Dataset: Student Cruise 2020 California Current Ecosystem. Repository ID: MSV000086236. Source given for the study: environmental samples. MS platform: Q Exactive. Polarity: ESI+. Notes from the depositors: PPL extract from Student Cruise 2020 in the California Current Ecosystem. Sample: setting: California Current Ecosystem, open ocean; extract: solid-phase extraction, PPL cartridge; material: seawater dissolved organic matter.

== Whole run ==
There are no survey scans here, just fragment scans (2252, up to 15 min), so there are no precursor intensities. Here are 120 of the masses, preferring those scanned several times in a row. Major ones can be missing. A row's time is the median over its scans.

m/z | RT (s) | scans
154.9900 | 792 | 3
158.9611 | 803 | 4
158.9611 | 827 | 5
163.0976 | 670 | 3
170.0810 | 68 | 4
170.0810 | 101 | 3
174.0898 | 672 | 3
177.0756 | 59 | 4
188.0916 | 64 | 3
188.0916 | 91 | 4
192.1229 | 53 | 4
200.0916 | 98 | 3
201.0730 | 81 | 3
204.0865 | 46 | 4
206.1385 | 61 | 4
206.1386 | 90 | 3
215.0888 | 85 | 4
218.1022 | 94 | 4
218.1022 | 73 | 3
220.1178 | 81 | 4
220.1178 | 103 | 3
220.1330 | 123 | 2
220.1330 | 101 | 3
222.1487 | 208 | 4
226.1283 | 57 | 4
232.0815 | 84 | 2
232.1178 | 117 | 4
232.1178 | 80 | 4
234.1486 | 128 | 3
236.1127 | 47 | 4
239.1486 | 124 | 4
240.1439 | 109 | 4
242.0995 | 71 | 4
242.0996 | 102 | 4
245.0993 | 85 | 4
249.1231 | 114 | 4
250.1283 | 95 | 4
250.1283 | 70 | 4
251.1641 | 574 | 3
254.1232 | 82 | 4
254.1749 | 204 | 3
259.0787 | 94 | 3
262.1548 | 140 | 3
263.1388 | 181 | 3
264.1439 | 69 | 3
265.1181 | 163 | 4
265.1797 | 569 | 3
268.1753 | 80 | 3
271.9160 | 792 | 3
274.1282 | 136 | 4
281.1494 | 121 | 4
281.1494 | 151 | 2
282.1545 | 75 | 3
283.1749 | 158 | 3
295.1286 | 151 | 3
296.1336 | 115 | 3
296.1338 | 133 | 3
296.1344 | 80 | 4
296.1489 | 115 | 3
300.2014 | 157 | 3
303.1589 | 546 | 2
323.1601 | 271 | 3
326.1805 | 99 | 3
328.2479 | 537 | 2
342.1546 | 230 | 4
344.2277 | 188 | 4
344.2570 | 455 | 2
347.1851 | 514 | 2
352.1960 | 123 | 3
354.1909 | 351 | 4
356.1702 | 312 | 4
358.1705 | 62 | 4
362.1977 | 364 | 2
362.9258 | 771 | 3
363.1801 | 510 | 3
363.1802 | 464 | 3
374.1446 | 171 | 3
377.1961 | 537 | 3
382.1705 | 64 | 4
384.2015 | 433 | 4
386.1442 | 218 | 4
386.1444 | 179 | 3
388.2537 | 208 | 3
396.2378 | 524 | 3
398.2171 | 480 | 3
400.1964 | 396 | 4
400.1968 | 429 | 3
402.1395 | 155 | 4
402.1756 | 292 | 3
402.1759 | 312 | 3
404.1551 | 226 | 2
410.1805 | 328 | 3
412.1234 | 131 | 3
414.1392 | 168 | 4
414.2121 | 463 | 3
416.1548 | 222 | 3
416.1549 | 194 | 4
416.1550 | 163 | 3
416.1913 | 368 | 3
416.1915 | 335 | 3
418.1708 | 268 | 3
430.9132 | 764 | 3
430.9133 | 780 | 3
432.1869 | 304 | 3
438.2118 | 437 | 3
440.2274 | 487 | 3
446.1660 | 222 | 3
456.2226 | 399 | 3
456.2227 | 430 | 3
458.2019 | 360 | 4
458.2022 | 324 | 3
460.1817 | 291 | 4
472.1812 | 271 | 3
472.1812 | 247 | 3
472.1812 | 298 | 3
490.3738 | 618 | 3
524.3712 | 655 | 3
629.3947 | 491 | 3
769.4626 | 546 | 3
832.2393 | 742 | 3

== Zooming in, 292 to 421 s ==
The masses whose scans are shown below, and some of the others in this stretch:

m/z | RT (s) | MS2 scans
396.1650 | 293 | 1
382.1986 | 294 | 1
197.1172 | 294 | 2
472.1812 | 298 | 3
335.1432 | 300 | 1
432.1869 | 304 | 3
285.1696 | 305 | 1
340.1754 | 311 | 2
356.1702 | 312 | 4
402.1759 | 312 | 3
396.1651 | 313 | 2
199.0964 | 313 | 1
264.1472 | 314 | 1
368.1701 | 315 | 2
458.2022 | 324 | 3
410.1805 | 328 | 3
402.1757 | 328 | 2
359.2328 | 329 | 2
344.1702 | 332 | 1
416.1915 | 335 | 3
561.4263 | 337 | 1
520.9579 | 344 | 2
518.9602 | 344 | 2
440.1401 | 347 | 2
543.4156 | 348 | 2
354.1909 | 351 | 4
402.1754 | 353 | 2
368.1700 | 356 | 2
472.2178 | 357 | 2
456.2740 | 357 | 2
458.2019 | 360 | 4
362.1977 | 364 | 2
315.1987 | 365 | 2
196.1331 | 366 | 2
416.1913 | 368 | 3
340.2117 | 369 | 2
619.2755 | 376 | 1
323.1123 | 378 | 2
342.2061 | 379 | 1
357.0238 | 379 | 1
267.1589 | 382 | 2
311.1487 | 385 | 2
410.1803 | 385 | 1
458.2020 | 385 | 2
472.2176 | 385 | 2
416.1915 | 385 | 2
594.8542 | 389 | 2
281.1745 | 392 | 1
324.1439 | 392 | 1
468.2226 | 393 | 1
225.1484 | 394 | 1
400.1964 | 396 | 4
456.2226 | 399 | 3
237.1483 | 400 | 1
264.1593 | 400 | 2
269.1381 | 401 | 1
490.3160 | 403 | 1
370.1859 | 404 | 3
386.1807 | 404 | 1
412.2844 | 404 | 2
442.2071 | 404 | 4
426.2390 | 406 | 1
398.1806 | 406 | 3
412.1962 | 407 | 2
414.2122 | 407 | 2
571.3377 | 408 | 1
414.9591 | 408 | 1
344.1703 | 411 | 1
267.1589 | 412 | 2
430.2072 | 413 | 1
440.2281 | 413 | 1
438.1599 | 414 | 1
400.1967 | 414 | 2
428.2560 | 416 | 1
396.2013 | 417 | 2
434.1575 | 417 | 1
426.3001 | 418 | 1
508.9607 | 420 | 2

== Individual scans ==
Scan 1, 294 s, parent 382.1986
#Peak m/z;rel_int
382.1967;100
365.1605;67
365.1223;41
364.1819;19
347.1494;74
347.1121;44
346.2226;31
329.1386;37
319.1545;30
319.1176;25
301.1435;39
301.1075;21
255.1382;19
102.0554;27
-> Likely metal adduct ion. Estimated probability 0.63.

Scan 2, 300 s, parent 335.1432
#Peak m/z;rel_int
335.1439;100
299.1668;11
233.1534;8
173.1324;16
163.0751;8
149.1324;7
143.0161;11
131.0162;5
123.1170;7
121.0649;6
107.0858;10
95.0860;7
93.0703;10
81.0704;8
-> Losses from the precursor: HCl to 299.1668. By mass alone: 173.1324 C13H17+, 123.1170 C9H15+, 107.0858 C8H11+, 93.0703 C7H9+, 81.0704 C6H9+. No formula scored well. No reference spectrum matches.

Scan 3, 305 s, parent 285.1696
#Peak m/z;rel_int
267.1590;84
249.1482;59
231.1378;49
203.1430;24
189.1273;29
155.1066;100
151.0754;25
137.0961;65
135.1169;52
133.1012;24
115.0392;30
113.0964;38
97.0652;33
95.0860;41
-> Ion C15H25O5+, likely [M+H]+ of C15H24O5; structure open. Estimated probability 0.87.

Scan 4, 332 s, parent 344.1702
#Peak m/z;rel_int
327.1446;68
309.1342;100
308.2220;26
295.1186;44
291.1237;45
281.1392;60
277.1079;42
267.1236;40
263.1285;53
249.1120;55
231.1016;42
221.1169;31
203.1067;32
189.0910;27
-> Ion C16H26NO7+, likely [M+NH4]+ of C16H22O7; structure open. Estimated probability 0.98.

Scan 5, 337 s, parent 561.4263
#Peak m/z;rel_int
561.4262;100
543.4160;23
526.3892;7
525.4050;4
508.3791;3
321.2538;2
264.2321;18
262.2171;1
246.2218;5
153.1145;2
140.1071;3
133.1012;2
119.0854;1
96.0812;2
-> Fragment formulas: 543.4160 C33H55N2O4+, 526.3892 C33H52NO4+, 525.4050 C33H53N2O3+, 508.3791 C33H50NO3+, 264.2321 C17H30NO+, 246.2218 C17H28N+. Composition C33H57N2O5+; not identified further. Estimated probability 1.00.

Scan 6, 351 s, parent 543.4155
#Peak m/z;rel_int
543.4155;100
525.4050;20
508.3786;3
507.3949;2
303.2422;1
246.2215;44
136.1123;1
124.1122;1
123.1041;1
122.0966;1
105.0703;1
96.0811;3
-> Composition C33H55N2O4+; not identified further. Estimated probability 0.99.

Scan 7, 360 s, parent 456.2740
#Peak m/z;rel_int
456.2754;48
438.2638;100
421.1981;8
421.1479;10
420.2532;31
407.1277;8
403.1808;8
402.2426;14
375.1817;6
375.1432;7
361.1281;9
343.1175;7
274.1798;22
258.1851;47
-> Peaks explained: 438.2638 C27H36NO4+, 420.2532 C27H34NO3+, 402.2426 C27H32NO2+, 258.1851 C17H24NO+. Composition C27H38NO5+; not identified further. Estimated probability 0.93.

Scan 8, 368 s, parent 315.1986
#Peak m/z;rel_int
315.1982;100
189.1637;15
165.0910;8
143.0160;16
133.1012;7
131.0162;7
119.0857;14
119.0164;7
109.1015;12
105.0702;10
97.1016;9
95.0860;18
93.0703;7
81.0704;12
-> Level 4: C17H31O3S+.

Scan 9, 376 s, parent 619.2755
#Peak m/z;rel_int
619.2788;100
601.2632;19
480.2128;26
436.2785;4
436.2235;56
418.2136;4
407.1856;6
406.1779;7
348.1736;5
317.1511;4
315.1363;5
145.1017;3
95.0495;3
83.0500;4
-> Ion C33H39N4O8+, likely [M+H]+ of C33H38N4O8; structure open. Estimated probability 0.88. Likely class: Tetrapyrroles and derivatives.

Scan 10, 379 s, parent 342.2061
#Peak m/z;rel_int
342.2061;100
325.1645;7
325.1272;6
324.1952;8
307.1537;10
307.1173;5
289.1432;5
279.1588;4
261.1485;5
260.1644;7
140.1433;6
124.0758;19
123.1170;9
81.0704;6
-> Peaks explained: 124.0758 C7H10NO+, 123.1170 C9H15+. Composition C21H28NO3+; not identified further. Estimated probability 0.98.

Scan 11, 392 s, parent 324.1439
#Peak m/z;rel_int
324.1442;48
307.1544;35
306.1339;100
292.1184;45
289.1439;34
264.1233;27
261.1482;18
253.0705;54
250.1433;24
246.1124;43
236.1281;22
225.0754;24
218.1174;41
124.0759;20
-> Losses from the precursor: H2O to 306.1339, CH4O to 292.1184, C2H4O2 to 264.1233, C2H2O3 to 250.1433. Ion C16H22NO6+, likely [M+H]+ of C16H21NO6; structure open. Estimated probability 0.86.

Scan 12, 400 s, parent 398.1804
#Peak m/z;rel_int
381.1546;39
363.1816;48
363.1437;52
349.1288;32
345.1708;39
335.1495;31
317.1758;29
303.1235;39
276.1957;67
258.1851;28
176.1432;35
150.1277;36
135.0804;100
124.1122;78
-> Peaks explained: 363.1437 C19H23O7+, 276.1957 C17H26NO2+, 135.0804 C9H11O+. Composition C19H28NO8+; not identified further. Estimated probability 0.99.

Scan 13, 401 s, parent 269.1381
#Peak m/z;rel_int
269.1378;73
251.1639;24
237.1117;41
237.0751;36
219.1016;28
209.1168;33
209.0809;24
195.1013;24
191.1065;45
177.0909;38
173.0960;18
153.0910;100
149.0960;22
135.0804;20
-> Losses from the precursor: CH4O to 237.1117, C2H4O2 to 209.1168. Ion C14H21O5+, likely [M+H]+ of C14H20O5; structure open. Estimated probability 0.84.

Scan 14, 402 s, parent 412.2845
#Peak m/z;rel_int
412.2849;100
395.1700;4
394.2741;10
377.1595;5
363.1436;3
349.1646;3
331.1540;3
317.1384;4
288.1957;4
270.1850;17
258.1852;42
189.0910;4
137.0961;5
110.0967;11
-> Composition C26H38NO3+; not identified further. Estimated probability 0.97.

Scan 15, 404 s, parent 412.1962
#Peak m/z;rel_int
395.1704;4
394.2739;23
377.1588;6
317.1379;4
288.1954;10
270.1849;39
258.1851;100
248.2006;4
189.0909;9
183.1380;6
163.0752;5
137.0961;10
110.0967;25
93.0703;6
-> Fragment formulas: 258.1851 C17H24NO+, 189.0909 C12H13O2+, 137.0961 C9H13O+. Composition C20H30NO8+; not identified further. Estimated probability 0.97.

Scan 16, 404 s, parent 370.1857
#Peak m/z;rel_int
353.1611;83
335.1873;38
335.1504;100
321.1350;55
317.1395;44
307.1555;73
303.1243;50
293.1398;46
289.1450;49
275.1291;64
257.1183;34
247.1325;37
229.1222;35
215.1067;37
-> Composition C18H28NO7+; not identified further. Estimated probability 1.00.

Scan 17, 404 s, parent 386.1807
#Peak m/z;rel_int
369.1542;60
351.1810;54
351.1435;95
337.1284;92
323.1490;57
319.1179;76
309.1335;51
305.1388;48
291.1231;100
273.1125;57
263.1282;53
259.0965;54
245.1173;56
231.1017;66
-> Assigned ions: 337.1284 C17H21O7+, 291.1231 C16H19O5+. Ion C18H28NO8+, likely [M+NH4]+ of C18H24O8; structure open. Estimated probability 0.99.

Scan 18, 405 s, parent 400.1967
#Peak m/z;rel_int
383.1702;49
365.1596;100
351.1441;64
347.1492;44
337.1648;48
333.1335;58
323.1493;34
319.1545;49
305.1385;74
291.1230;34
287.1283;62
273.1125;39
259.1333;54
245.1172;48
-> Fragment formulas: 365.1596 C19H25O7+, 351.1441 C18H23O7+, 305.1385 C17H21O5+. Ion C19H30NO8+, likely [M+NH4]+ of C19H26O8; structure open. Estimated probability 0.99.

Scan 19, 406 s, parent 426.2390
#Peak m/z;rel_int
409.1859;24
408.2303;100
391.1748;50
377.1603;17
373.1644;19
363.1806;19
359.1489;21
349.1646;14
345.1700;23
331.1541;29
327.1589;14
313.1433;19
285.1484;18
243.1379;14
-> Losses from the precursor: H2O to 408.2303. No formula scored well. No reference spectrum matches.

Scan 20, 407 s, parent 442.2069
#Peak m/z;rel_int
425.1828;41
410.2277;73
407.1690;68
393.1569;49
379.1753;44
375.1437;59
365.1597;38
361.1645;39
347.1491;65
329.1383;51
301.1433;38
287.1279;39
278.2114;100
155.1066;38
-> Composition C21H32NO9+; not identified further. Estimated probability 0.99.

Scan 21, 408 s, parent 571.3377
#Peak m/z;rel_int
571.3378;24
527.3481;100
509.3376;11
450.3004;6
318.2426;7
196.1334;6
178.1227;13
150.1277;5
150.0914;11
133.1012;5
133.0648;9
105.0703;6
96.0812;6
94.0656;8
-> Peaks explained: 527.3481 C31H47N2O5+, 509.3376 C31H45N2O4+, 178.1227 C11H16NO+, 150.0914 C9H12NO+. Ion C32H47N2O7+, likely [M+H]+ of C32H46N2O7; structure open. Estimated probability 0.90.

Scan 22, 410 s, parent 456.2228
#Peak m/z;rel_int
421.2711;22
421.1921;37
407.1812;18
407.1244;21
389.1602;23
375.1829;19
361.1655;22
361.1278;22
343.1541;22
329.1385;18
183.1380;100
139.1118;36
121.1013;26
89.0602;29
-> Fragments: 389.1602 C21H25O7+, 361.1655 C20H25O6+, 183.1380 C11H19O2+, 139.1118 C9H15O+, 121.1013 C9H13+, 89.0602 C4H9O2+. Ion C22H34NO9+, likely [M+NH4]+ of C22H30O9; structure open. Estimated probability 0.94.
Possible structures for C22H30O9 [M+NH4]+ (probability):
- COC1C(=O)OC2OC34C(=O)OC5CC(C(C)(C)C)C21C53CC1OC(O)C(C)C14OC, p=10%
- none of these, p=90%

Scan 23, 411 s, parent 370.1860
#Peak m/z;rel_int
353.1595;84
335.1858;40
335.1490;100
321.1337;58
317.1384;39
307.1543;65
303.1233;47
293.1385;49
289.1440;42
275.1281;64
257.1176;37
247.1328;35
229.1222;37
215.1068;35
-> Peaks explained: 353.1595 C18H25O7+, 335.1490 C18H23O6+, 321.1337 C17H21O6+, 307.1543 C17H23O5+, 293.1385 C16H21O5+, 275.1281 C16H19O4+. Composition C18H28NO7+; not identified further. Estimated probability 1.00.

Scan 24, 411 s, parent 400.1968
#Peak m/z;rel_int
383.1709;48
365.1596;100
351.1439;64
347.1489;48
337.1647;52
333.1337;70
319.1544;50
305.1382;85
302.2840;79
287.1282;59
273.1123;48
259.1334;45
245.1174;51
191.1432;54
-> Ion C19H30NO8+, likely [M+NH4]+ of C19H26O8; structure open. Estimated probability 0.94.

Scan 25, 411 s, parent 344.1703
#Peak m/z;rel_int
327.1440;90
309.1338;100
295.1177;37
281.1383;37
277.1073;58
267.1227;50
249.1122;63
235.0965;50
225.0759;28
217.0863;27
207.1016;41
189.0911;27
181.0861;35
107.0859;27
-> Assigned product ions: 327.1440 C16H23O7+, 309.1338 C16H21O6+. Ion C16H26NO7+, likely [M+NH4]+ of C16H22O7; structure open. Estimated probability 1.00.

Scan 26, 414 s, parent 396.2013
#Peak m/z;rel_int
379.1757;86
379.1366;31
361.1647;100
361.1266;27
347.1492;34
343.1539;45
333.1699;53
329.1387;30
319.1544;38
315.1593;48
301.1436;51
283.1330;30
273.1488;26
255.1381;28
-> Fragments: 379.1757 C20H27O7+, 361.1647 C20H25O6+, 333.1699 C19H25O5+. Ion C20H30NO7+, likely [M+NH4]+ of C20H26O7; structure open. Estimated probability 0.98.

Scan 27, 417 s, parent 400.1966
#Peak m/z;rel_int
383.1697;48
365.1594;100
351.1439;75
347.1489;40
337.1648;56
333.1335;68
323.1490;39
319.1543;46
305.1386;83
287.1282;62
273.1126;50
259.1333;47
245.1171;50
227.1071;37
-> Peaks explained: 365.1594 C19H25O7+, 351.1439 C18H23O7+, 337.1648 C18H25O6+, 333.1335 C18H21O6+, 305.1386 C17H21O5+, 287.1282 C17H19O4+. Composition C19H30NO8+; not identified further. Estimated probability 1.00.

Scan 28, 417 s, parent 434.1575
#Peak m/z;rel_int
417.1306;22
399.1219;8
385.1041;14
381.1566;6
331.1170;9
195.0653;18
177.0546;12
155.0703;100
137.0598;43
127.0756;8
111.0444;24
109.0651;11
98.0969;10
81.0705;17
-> Peaks explained: 155.0703 C8H11O3+, 137.0598 C8H9O2+, 111.0444 C6H7O2+. Ion C19H29ClNO8+, likely [M+NH4]+ of C19H25ClO8; structure open. Estimated probability 0.90.

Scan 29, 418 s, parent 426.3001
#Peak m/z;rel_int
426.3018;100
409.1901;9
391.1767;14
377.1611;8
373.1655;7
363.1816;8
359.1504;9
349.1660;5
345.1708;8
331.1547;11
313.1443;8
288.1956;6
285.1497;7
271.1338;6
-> No formula scored well. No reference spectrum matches.

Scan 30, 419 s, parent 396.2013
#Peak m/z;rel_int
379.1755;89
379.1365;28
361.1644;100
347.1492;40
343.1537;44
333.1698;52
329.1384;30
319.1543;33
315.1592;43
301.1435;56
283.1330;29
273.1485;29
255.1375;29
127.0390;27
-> Fragment formulas: 379.1755 C20H27O7+, 361.1644 C20H25O6+, 301.1435 C18H21O4+. Ion C20H30NO7+, likely [M+NH4]+ of C20H26O7; structure open. Estimated probability 0.97.

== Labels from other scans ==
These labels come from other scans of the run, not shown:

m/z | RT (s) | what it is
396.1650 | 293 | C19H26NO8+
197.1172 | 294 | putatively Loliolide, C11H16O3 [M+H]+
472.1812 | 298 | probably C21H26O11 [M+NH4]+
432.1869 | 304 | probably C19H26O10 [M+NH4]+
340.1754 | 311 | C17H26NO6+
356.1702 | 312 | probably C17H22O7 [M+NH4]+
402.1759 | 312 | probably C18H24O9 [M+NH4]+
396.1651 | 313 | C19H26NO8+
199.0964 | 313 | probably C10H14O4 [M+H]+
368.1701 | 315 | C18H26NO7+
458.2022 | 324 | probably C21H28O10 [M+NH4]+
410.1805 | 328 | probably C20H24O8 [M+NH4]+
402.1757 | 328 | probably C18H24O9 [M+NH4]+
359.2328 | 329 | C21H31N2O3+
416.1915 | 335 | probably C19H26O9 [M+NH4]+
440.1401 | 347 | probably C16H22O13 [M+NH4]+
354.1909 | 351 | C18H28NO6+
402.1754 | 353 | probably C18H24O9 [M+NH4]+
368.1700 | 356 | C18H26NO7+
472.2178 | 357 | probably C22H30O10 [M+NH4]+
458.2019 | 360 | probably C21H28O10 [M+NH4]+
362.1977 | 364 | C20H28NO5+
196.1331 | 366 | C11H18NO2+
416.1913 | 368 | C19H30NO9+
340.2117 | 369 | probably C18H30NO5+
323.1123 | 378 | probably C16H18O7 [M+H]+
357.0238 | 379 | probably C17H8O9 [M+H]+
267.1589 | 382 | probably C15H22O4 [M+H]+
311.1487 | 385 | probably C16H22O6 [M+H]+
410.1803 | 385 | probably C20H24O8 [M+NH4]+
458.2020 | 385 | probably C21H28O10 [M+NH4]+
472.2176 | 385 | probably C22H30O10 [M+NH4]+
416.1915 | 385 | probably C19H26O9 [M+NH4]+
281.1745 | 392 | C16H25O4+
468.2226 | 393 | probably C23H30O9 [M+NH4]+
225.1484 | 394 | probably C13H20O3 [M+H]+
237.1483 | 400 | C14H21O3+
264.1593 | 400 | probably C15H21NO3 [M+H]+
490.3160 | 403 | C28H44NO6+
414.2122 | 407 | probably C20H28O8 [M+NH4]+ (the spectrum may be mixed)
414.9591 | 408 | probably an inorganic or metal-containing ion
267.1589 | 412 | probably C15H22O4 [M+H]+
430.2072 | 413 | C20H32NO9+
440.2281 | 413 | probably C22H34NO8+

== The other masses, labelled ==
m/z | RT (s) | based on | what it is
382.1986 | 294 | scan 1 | probably a metal adduct ion
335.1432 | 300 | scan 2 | unassigned
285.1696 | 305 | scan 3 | probably C15H24O5 [M+H]+
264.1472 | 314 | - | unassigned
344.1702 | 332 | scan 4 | probably C16H22O7 [M+NH4]+
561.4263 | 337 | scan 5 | C33H57N2O5+
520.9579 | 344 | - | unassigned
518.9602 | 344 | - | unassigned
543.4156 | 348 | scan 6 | C33H55N2O4+
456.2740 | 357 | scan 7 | C27H38NO5+
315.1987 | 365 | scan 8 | C17H31O3S+
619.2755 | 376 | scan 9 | probably C33H38N4O8 [M+H]+
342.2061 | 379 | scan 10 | C21H28NO3+
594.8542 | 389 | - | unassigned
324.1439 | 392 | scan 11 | probably C16H21NO6 [M+H]+
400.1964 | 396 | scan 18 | probably C19H26O8 [M+NH4]+
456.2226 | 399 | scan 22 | probably C22H30O9 [M+NH4]+
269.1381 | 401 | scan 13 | probably C14H20O5 [M+H]+
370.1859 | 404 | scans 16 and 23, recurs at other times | C18H28NO7+ (perhaps background, or a peak's tail)
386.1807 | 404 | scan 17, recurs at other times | probably C18H24O8 [M+NH4]+ (perhaps background, or a peak's tail)
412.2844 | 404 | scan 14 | C26H38NO3+
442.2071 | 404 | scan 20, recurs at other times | C21H32NO9+ (perhaps background, or a peak's tail)
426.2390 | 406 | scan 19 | unassigned
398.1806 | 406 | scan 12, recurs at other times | C19H28NO8+ (perhaps background, or a peak's tail)
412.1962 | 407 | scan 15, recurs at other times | C20H30NO8+ (perhaps background, or a peak's tail)
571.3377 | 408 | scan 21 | probably C32H46N2O7 [M+H]+
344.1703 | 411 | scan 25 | probably C16H22O7 [M+NH4]+
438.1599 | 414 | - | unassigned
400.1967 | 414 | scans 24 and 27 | probably C19H26O8 [M+NH4]+
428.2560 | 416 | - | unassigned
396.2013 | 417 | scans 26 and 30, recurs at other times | probably C20H26O7 [M+NH4]+ (perhaps background, or a peak's tail)
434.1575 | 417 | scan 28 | probably C19H25ClO8 [M+NH4]+
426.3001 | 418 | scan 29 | unassigned
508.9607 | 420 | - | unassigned